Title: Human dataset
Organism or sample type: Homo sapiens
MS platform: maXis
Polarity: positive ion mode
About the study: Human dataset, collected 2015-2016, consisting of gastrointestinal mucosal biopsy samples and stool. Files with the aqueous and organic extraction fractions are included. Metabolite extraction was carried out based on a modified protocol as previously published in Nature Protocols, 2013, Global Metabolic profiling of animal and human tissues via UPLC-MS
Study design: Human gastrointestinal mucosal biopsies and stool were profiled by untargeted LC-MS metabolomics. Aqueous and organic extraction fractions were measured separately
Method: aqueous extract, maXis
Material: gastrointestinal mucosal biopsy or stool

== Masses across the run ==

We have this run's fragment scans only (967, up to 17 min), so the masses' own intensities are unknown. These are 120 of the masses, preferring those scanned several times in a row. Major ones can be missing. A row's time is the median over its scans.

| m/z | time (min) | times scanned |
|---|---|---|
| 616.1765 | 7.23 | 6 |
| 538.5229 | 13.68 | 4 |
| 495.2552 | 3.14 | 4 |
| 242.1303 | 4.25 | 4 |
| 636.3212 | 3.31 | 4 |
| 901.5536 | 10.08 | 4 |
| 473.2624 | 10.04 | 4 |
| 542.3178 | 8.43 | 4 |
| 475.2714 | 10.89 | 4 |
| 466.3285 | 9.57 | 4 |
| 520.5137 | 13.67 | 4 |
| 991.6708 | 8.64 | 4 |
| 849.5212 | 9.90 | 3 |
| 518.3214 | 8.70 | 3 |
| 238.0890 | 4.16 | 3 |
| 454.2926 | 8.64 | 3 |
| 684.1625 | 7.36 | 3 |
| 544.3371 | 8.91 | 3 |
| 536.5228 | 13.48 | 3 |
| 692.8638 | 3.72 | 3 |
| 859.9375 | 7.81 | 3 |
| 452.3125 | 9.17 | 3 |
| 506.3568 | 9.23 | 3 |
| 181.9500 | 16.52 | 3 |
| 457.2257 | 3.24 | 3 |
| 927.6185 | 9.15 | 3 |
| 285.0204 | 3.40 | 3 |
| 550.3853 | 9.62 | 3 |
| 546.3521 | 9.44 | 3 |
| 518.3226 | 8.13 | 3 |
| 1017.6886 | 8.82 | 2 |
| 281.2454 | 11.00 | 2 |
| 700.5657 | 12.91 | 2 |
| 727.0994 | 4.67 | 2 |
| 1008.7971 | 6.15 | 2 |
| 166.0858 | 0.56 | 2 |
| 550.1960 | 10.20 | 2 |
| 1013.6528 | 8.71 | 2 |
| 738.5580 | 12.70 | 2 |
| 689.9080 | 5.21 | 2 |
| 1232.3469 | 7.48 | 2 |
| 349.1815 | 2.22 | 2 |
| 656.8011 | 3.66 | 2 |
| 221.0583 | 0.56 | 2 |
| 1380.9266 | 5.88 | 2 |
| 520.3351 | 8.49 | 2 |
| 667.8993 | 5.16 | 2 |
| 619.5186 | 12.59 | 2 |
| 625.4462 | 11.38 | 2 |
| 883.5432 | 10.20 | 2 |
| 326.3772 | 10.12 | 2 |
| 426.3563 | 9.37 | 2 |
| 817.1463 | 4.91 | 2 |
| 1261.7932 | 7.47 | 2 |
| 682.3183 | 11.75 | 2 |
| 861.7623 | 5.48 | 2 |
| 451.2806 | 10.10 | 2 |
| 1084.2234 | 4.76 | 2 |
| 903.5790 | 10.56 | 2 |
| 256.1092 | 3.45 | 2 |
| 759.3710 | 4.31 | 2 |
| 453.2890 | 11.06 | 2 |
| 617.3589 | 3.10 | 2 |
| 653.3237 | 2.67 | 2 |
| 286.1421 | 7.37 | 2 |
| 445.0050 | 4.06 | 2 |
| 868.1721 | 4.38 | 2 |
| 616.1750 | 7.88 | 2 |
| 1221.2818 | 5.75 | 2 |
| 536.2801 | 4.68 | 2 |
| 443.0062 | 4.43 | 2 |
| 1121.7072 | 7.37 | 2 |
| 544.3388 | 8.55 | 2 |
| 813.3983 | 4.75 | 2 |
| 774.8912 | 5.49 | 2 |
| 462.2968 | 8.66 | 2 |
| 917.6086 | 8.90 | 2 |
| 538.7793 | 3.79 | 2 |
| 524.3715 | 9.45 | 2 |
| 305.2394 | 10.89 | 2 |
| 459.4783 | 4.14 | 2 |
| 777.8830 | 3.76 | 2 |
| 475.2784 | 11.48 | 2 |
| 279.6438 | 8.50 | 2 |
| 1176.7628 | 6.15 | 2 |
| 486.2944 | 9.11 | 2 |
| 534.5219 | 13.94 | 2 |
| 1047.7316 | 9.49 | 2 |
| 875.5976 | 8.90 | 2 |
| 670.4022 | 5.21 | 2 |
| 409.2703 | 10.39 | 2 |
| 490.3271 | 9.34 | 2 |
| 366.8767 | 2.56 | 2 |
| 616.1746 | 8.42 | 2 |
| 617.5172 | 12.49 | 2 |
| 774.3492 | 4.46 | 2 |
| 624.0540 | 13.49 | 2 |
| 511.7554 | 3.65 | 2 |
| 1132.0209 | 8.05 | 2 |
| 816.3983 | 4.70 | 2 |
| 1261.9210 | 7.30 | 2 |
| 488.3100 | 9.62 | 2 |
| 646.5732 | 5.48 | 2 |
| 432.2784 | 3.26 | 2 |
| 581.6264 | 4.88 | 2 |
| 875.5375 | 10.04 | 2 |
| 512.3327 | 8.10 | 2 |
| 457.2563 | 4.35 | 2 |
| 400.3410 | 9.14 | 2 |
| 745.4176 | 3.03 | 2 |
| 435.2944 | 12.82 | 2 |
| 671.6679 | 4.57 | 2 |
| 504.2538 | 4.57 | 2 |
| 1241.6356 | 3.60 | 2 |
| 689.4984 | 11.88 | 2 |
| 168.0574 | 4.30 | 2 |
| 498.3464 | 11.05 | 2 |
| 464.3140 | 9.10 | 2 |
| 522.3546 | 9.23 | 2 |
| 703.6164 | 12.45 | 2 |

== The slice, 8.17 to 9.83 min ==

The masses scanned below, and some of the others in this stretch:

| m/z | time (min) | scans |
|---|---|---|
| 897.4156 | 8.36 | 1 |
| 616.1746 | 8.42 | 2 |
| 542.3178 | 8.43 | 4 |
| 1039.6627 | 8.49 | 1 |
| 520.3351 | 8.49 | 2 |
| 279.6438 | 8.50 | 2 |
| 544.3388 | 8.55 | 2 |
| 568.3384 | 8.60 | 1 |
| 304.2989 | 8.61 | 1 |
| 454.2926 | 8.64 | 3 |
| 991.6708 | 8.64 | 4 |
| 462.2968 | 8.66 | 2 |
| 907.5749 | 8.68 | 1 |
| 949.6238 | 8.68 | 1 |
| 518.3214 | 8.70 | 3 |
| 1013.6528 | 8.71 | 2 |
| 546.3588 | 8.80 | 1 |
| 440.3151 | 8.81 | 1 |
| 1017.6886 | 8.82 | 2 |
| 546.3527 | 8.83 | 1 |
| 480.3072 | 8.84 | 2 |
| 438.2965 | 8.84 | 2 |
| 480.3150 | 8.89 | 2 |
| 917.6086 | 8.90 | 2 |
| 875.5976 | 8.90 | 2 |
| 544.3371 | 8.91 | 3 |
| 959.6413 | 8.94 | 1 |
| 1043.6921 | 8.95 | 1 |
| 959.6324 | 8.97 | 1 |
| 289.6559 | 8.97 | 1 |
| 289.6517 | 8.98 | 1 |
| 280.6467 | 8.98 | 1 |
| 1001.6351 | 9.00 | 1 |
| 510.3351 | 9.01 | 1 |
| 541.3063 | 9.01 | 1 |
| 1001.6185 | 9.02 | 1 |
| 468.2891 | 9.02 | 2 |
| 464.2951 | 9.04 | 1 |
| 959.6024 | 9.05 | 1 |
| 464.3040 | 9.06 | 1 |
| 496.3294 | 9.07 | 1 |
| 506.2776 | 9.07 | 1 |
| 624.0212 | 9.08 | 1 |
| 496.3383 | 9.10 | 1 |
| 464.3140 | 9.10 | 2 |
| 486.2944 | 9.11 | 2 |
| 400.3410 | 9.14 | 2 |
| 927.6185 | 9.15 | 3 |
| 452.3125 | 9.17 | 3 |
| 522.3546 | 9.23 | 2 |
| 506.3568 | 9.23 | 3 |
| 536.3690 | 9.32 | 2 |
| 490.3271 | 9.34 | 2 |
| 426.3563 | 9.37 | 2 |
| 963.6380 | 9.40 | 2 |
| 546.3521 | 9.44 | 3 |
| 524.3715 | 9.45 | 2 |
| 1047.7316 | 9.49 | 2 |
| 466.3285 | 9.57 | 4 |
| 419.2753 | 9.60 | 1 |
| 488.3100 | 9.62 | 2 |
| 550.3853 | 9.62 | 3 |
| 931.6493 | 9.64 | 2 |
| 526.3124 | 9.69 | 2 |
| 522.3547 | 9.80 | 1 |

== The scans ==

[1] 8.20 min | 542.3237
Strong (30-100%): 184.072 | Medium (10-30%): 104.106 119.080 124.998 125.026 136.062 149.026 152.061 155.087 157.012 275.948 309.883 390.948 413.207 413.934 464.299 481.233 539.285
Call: Fragments are those of a lysophosphatidylcholine. Mass fits LPC 20:5, C28H48NO7P, as [M+H]+.
Peak assignments:
- 413.207 = C21H34O6P+
- 184.072 = C5H15NO4P+
- 136.062 = C4H10NO4+
- 124.998 = C2H6O4P+
- 104.106 = C5H14NO+

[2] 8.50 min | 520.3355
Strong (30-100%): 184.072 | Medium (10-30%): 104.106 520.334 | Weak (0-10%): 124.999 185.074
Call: lysophosphatidylcholine; LPC 18:2; C26H50NO7P; [M+H]+. Double-bond position and branching are not determined.
Peak assignments:
- 520.334 = C26H51NO7P+ (precursor)
- 184.072 = C5H15NO4P+
- 124.999 = C2H6O4P+
- 104.106 = C5H14NO+

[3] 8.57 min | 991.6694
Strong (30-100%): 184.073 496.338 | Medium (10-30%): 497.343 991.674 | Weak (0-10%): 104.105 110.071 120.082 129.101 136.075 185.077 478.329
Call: Ion formula C48H101N2O14P2+; adduct and structure open.
Peak assignments:
- 991.674 = C48H101N2O14P2+ (precursor)
- 184.073 = C5H15NO4P+

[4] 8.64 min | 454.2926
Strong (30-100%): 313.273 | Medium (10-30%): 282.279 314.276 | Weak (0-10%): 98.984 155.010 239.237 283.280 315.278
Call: Fragments are those of a lysophosphatidylethanolamine. Mass fits LPE 16:0, C21H44NO7P, as [M+H]+.
Peak assignments:
- 313.273 = C19H37O3+
- 282.279 = C18H36NO+
- 155.010 = C3H8O5P+

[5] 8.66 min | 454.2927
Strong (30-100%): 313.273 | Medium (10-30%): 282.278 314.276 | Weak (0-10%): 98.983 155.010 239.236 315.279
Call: [M+H]+ of LPE 16:0, C21H44NO7P (rule-based lipid annotation).
Peak assignments:
- 313.273 = C19H37O3+
- 282.278 = C18H36NO+
- 155.010 = C3H8O5P+

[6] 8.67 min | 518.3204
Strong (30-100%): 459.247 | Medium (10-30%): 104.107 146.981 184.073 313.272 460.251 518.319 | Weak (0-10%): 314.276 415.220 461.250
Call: Tentative: LPC 16:0 (C24H50NO7P, [M+Na]+).
Peak assignments:
- 518.319 = C24H50NNaO7P+ (precursor)
- 459.247 = C21H41NaO7P+ (C3H9N lost)
- 415.220 = C19H37NaO6P+
- 313.272 = C19H37O3+
- 146.981 = C2H5NaO4P+
- 104.107 = C5H14NO+

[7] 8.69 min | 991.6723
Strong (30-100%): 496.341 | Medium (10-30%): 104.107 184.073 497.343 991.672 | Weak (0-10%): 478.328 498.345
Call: Comes out with scan 6, and together they fit one molecule, C24H50NO7P, as [M+Na]+ there and [2M+H]+ here. That would make the ion C48H101N2O14P2+.
Peak assignments:
- 991.672 = C48H101N2O14P2+ (precursor)
- 104.107 = C5H14NO+

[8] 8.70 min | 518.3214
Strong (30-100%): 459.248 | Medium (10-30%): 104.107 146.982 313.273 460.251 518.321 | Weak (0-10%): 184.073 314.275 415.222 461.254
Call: Lipid LPC 16:0 (C24H50NO7P, [M+Na]+); chains and positions are not fixed.
Peak assignments:
- 518.321 = C24H50NNaO7P+ (precursor)
- 459.248 = C21H41NaO7P+ (C3H9N lost)
- 313.273 = C19H37O3+
- 146.982 = C2H5NaO4P+
- 104.107 = C5H14NO+

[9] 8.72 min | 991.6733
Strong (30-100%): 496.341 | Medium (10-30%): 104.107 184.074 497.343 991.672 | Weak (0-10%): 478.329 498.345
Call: Appears at about the same time as scan 8, and together they fit one molecule, C24H50NO7P, as [M+Na]+ there and [2M+H]+ here. That would make the ion C48H101N2O14P2+.
Peak assignments:
- 991.672 = C48H101N2O14P2+ (precursor)
- 104.107 = C5H14NO+

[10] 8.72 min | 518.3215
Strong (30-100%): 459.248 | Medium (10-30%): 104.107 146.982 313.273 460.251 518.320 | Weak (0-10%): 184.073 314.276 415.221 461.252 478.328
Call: Lipid LPC 16:0 (C24H50NO7P, [M+Na]+); chains and positions are not fixed.
Peak assignments:
- 518.320 = C24H50NNaO7P+ (precursor)
- 459.248 = C21H41NaO7P+ (C3H9N lost)
- 313.273 = C19H37O3+
- 146.982 = C2H5NaO4P+
- 104.107 = C5H14NO+

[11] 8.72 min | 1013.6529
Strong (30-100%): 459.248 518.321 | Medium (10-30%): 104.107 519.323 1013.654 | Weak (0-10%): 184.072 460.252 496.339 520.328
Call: Elutes with scan 8, and together they fit one molecule, C24H50NO7P, as [M+Na]+ there and [2M+Na]+ here. That would make the ion C48H100N2NaO14P2+.
Peak assignments:
- 1013.654 = C48H100N2NaO14P2+ (precursor)
- 104.107 = C5H14NO+

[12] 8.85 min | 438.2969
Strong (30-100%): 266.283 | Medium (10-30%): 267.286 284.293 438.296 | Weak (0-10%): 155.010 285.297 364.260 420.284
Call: Lipid LPE O-16:1 (C21H44NO6P, [M+H]+), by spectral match.
Peak assignments:
- 438.296 = C21H45NO6P+ (precursor)
- 420.284 = C21H43NO5P+ (H2O lost)
- 364.260 = C18H39NO4P+ (C3H6O2 lost)
- 284.293 = C18H38NO+
- 266.283 = C18H36N+
- 155.010 = C3H8O5P+

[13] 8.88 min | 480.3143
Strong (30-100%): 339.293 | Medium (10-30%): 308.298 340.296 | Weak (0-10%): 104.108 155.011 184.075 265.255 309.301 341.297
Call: Ion formula C23H47NO7P+; adduct and structure open. Much of the strong signal is not assigned to this ion.

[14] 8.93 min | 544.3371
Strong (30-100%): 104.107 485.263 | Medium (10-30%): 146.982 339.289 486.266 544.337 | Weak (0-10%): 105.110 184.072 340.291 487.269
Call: Ion C26H52NNaO7P+, likely [M+Na]+ of C26H52NO7P; structure open.
Peak assignments:
- 544.337 = C26H52NNaO7P+ (precursor)
- 485.263 = C23H43NaO7P+ (C3H9N lost)
- 146.982 = C2H5NaO4P+
- 104.107 = C5H14NO+

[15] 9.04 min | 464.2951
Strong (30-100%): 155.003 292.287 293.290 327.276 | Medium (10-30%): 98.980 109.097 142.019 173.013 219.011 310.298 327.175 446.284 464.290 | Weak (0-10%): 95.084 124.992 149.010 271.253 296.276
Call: Losses from the precursor: H2O to 446.284.

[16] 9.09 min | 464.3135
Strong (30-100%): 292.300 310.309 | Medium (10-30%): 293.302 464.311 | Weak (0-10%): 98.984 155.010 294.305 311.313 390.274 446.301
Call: [M+H]+ of LPE O-18:2, C23H46NO6P; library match, given at the level the spectrum supports.
Peak assignments:
- 464.311 = C23H47NO6P+ (precursor)
- 446.301 = C23H45NO5P+ (H2O lost)
- 390.274 = C20H41NO4P+ (C3H6O2 lost)
- 310.309 = C20H40NO+
- 292.300 = C20H38N+
- 155.010 = C3H8O5P+

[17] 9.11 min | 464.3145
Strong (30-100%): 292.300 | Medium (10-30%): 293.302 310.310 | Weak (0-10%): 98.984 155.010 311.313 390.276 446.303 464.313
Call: Lipid LPE O-18:2 (C23H46NO6P, [M+H]+), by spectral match.
Peak assignments:
- 464.313 = C23H47NO6P+ (precursor)
- 446.303 = C23H45NO5P+ (H2O lost)
- 390.276 = C20H41NO4P+ (C3H6O2 lost)
- 310.310 = C20H40NO+
- 292.300 = C20H38N+
- 155.010 = C3H8O5P+

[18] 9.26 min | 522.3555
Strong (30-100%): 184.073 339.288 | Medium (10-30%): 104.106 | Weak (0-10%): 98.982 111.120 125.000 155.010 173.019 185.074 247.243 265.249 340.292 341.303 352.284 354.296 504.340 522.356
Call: Level 3: LPC 18:1 | C26H52NO7P | [M+H]+.
Peak assignments:
- 522.356 = C26H53NO7P+ (precursor)
- 504.340 = C26H51NO6P+ (H2O lost)
- 352.284 = C21H38NO3+
- 339.288 = C21H39O3+
- 173.019 = C3H10O6P+
- 155.010 = C3H8O5P+
- 125.000 = C2H6O4P+
- 104.106 = C5H14NO+

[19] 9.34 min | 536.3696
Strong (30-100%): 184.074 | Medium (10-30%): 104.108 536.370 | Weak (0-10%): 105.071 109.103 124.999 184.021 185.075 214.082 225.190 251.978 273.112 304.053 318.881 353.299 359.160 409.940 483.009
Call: Level 3: LPC 19:1 | C27H54NO7P | [M+H]+. Double-bond position and branching are not determined.
Peak assignments:
- 536.370 = C27H55NO7P+ (precursor)
- 214.082 = C6H17NO5P+
- 124.999 = C2H6O4P+
- 105.071 = C8H9+
- 104.108 = C5H14NO+

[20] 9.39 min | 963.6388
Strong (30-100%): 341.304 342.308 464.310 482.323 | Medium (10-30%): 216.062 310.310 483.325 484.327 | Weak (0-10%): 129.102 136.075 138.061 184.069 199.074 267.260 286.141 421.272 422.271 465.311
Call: Ion formula C46H97N2O14P2+; adduct and structure open.
Peak assignments:
- 310.310 = C20H40NO+
- 216.062 = C5H15NO6P+
- 136.075 = C8H10NO+

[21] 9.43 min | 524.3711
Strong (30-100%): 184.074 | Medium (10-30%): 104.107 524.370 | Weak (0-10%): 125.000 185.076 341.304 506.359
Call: Lipid: LPC 18:0 (C26H54NO7P, [M+H]+).
Peak assignments:
- 524.370 = C26H55NO7P+ (precursor)
- 125.000 = C2H6O4P+
- 104.107 = C5H14NO+

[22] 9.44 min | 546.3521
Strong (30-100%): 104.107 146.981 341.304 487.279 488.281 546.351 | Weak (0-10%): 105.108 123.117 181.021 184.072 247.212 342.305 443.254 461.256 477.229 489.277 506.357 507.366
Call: Elutes with scan 21, and the two masses fit one molecule, C26H54NO7P, as [M+H]+ there and [M+Na]+ here. Tentative: LPC 18:0 (C26H54NO7P, [M+Na]+).
Peak assignments:
- 546.351 = C26H54NNaO7P+ (precursor)
- 487.279 = C23H45NaO7P+ (C3H9N lost)
- 443.254 = C21H41NaO6P+
- 341.304 = C21H41O3+
- 146.981 = C2H5NaO4P+
- 104.107 = C5H14NO+

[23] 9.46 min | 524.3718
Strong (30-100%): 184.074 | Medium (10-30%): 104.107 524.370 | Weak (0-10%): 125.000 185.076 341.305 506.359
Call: Lipid: LPC 18:0 (C26H54NO7P, [M+H]+). The spectrum gives chain length, not branching or attachment site.
Peak assignments:
- 524.370 = C26H55NO7P+ (precursor)
- 341.305 = C21H41O3+
- 125.000 = C2H6O4P+
- 104.107 = C5H14NO+

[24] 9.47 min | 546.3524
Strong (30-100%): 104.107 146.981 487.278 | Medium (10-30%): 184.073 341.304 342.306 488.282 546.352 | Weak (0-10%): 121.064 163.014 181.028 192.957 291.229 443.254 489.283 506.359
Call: Elutes with scan 21, and together they fit one molecule, C26H54NO7P, as [M+H]+ there and [M+Na]+ here. C26H54NO7P, [M+Na]+: LPC 18:0 or an isomer (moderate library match).
Peak assignments:
- 546.352 = C26H54NNaO7P+ (precursor)
- 487.278 = C23H45NaO7P+ (C3H9N lost)
- 443.254 = C21H41NaO6P+
- 341.304 = C21H41O3+
- 146.981 = C2H5NaO4P+
- 104.107 = C5H14NO+

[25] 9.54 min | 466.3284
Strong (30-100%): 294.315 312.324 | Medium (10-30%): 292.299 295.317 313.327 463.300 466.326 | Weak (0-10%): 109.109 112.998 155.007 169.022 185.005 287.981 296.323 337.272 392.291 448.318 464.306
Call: Ion C23H49NO6P+, likely [M+H]+ of C23H48NO6P; structure open.
Peak assignments:
- 466.326 = C23H49NO6P+ (precursor)
- 448.318 = C23H47NO5P+ (H2O lost)
- 392.291 = C20H43NO4P+ (C3H6O2 lost)
- 312.324 = C20H42NO+
- 294.315 = C20H40N+
- 292.299 = C20H38N+
- 112.998 = CH6O4P+
Ranked candidates for C23H48NO6P [M+H]+:
- 9% CCCCCCCCC=CCCCCCCCCNCCOP(=O)(O)OCC(O)CO (in silico)
- 91% something else

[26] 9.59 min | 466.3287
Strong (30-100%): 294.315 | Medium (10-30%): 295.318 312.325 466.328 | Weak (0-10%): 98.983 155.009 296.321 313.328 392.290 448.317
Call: Ion formula C23H49NO6P+; adduct and structure open.
Peak assignments:
- 466.328 = C23H49NO6P+ (precursor)
- 448.317 = C23H47NO5P+ (H2O lost)
- 392.290 = C20H43NO4P+ (C3H6O2 lost)
- 312.325 = C20H42NO+
- 294.315 = C20H40N+
- 155.009 = C3H8O5P+

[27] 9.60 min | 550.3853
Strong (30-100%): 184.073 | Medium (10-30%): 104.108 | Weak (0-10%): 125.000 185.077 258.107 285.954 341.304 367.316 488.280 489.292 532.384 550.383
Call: lysophosphatidylcholine; LPC 20:1; C28H56NO7P; [M+H]+. Double-bond position and branching are not determined.
Peak assignments:
- 550.383 = C28H57NO7P+ (precursor)
- 341.304 = C21H41O3+
- 184.073 = C5H15NO4P+
- 104.108 = C5H14NO+

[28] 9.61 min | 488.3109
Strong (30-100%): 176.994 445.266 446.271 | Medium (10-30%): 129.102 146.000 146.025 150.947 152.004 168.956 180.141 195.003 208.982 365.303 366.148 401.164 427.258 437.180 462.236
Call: Comes out with scan 25, and together they fit one molecule, C23H48NO6P, as [M+H]+ there and [M+Na]+ here. Tentatively the lipid LPE O-18:1 (C23H48NO6P, [M+Na]+).

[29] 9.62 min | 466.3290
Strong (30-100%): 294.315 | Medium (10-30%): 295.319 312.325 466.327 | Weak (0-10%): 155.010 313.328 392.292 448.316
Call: Appears at about the same time as scan 28, and the two masses fit one molecule, C23H48NO6P, as [M+Na]+ there and [M+H]+ here. That would make the ion C23H49NO6P+.
Peak assignments:
- 466.327 = C23H49NO6P+ (precursor)
- 448.316 = C23H47NO5P+ (H2O lost)
- 392.292 = C20H43NO4P+ (C3H6O2 lost)
- 312.325 = C20H42NO+
- 294.315 = C20H40N+
- 155.010 = C3H8O5P+

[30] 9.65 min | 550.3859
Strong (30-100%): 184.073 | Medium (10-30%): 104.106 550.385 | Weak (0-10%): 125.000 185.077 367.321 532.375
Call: LPC 20:1, C28H56NO7P, [M+H]+; lysophosphatidylcholine by its class-specific fragments.
Peak assignments:
- 550.385 = C28H57NO7P+ (precursor)
- 184.073 = C5H15NO4P+
- 125.000 = C2H6O4P+
- 104.106 = C5H14NO+

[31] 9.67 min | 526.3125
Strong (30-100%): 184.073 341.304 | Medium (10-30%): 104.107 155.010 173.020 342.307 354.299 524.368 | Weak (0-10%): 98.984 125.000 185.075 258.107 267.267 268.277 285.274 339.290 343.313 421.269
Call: Lipid LPS 18:0 (C24H48NO9P, [M+H]+); chains and positions are not fixed.
Peak assignments:
- 421.269 = C21H42O6P+
- 354.299 = C21H40NO3+
- 341.304 = C21H41O3+
- 339.290 = C21H39O3+
- 267.267 = C18H35O+
- 184.073 = C5H15NO4P+
- 173.020 = C3H10O6P+
- 155.010 = C3H8O5P+
- 125.000 = C2H6O4P+
- 104.107 = C5H14NO+
- 98.984 = H4O4P+

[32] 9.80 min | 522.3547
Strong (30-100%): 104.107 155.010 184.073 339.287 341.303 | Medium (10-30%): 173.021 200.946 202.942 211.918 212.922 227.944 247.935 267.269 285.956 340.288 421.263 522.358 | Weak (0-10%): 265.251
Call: Fragments are those of a lysophosphatidylcholine. Mass fits LPC 18:1, C26H52NO7P, as [M+H]+. Double-bond position and branching are not determined.
Peak assignments:
- 522.358 = C26H53NO7P+ (precursor)
- 341.303 = C21H41O3+
- 339.287 = C21H39O3+
- 267.269 = C18H35O+
- 265.251 = C18H33O+
- 155.010 = C3H8O5P+
- 104.107 = C5H14NO+

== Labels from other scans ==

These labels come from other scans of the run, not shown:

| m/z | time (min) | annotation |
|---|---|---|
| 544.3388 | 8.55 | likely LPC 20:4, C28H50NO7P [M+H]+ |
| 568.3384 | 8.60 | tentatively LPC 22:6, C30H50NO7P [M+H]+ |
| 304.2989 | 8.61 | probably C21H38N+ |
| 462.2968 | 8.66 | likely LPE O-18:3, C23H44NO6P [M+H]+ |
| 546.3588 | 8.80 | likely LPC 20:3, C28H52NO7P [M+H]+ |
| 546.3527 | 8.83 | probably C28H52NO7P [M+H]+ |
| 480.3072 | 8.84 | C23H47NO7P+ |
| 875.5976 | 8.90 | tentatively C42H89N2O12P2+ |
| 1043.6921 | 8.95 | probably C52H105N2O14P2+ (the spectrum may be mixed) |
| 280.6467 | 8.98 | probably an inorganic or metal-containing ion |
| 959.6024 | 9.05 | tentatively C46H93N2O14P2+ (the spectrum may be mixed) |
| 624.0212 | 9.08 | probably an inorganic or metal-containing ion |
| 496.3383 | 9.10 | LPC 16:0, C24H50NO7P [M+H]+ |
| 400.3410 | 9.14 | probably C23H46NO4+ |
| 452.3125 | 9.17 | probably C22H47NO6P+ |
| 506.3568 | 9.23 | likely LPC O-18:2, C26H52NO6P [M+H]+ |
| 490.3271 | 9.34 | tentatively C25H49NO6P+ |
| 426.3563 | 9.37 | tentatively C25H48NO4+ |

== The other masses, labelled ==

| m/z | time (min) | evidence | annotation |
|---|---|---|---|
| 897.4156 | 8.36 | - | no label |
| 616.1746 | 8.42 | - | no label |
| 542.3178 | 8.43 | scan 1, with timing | LPC 20:5, C28H48NO7P [M+H]+, though it may just be [M+Na]+ of the molecule that gives 520.3351 (LPC 18:2) |
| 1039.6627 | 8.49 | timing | probably [2M+H]+ of the molecule that gives 520.3351 (LPC 18:2) |
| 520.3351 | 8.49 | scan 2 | LPC 18:2, C26H50NO7P [M+H]+ |
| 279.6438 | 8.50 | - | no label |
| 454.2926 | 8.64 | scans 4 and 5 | LPE 16:0, C21H44NO7P [M+H]+ |
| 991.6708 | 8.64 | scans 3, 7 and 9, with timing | probably [2M+H]+ of the molecule that gives 518.3214 (LPC 16:0) |
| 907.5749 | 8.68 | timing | probably [2M+H]+ of the molecule that gives 454.2926 (LPE 16:0) |
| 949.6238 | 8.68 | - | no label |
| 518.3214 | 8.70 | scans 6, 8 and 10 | LPC 16:0, C24H50NO7P [M+Na]+ |
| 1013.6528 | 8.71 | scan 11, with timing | probably [2M+Na]+ of the molecule that gives 518.3214 (LPC 16:0) |
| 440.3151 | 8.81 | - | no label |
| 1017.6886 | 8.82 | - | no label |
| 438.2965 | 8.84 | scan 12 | putatively LPE O-16:1, C21H44NO6P [M+H]+ |
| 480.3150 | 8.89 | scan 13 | probably C23H47NO7P+ (the spectrum may be mixed) |
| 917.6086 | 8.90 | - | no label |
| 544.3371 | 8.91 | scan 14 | probably C26H52NO7P [M+Na]+ |
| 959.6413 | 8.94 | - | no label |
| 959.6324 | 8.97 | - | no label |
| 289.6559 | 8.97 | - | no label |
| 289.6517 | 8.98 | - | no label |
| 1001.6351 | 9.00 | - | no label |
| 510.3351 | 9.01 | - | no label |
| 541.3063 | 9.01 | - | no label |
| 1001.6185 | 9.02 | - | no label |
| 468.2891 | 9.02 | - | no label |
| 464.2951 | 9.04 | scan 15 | no label |
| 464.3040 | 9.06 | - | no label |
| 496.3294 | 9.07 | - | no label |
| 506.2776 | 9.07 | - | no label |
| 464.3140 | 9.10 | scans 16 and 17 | putatively LPE O-18:2, C23H46NO6P [M+H]+ |
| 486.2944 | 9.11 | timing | probably [M+Na]+ of the molecule that gives 464.3140 (putatively LPE O-18:2) |
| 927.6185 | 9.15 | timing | probably [2M+H]+ of the molecule that gives 464.3140 (putatively LPE O-18:2) |
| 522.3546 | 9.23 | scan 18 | LPC 18:1, C26H52NO7P [M+H]+ |
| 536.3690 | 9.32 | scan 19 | LPC 19:1, C27H54NO7P [M+H]+ |
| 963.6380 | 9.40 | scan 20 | C46H97N2O14P2+ |
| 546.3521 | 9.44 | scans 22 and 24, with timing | probably [M+Na]+ of the molecule that gives 524.3715 (LPC 18:0) |
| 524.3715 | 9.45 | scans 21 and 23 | LPC 18:0, C26H54NO7P [M+H]+ |
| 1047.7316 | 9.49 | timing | probably [2M+H]+ of the molecule that gives 524.3715 (LPC 18:0) |
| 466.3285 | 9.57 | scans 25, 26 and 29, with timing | probably [M+H]+ of the molecule that gives 488.3100 (tentatively LPE O-18:1) |
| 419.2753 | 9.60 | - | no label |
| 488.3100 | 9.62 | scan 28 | tentatively LPE O-18:1, C23H48NO6P [M+Na]+ |
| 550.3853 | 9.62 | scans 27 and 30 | LPC 20:1, C28H56NO7P [M+H]+ |
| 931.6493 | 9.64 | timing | probably [2M+H]+ of the molecule that gives 488.3100 (tentatively LPE O-18:1) |
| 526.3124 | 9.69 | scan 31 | LPS 18:0, C24H48NO9P [M+H]+ |
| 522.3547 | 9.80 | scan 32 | LPC 18:1, C26H52NO7P [M+H]+ |

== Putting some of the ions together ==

- At 8.49 min, 2 masses probably come from one molecule, LPC 18:2 (C26H50NO7P): 520.3351 [M+H]+ and 1039.6627 [2M+H]+.
- At 8.64 min, 2 masses probably come from one molecule, LPE 16:0 (C21H44NO7P): 454.2926 [M+H]+ and 907.5749 [2M+H]+.
- At 8.70 min, 3 masses probably come from one molecule, LPC 16:0 (C24H50NO7P): 518.3214 [M+Na]+, 991.6708 [2M+H]+ and 1013.6528 [2M+Na]+.
- At 9.10 min, 3 masses probably come from one molecule, putatively LPE O-18:2 (C23H46NO6P): 464.3140 [M+H]+, 486.2944 [M+Na]+ and 927.6185 [2M+H]+.
- At 9.45 min, 3 masses probably come from one molecule, LPC 18:0 (C26H54NO7P): 524.3715 [M+H]+, 546.3521 [M+Na]+ and 1047.7316 [2M+H]+.
- At 9.62 min, 3 masses probably come from one molecule, tentatively LPE O-18:1 (C23H48NO6P): 488.3100 [M+Na]+, 466.3285 [M+H]+ and 931.6493 [2M+H]+.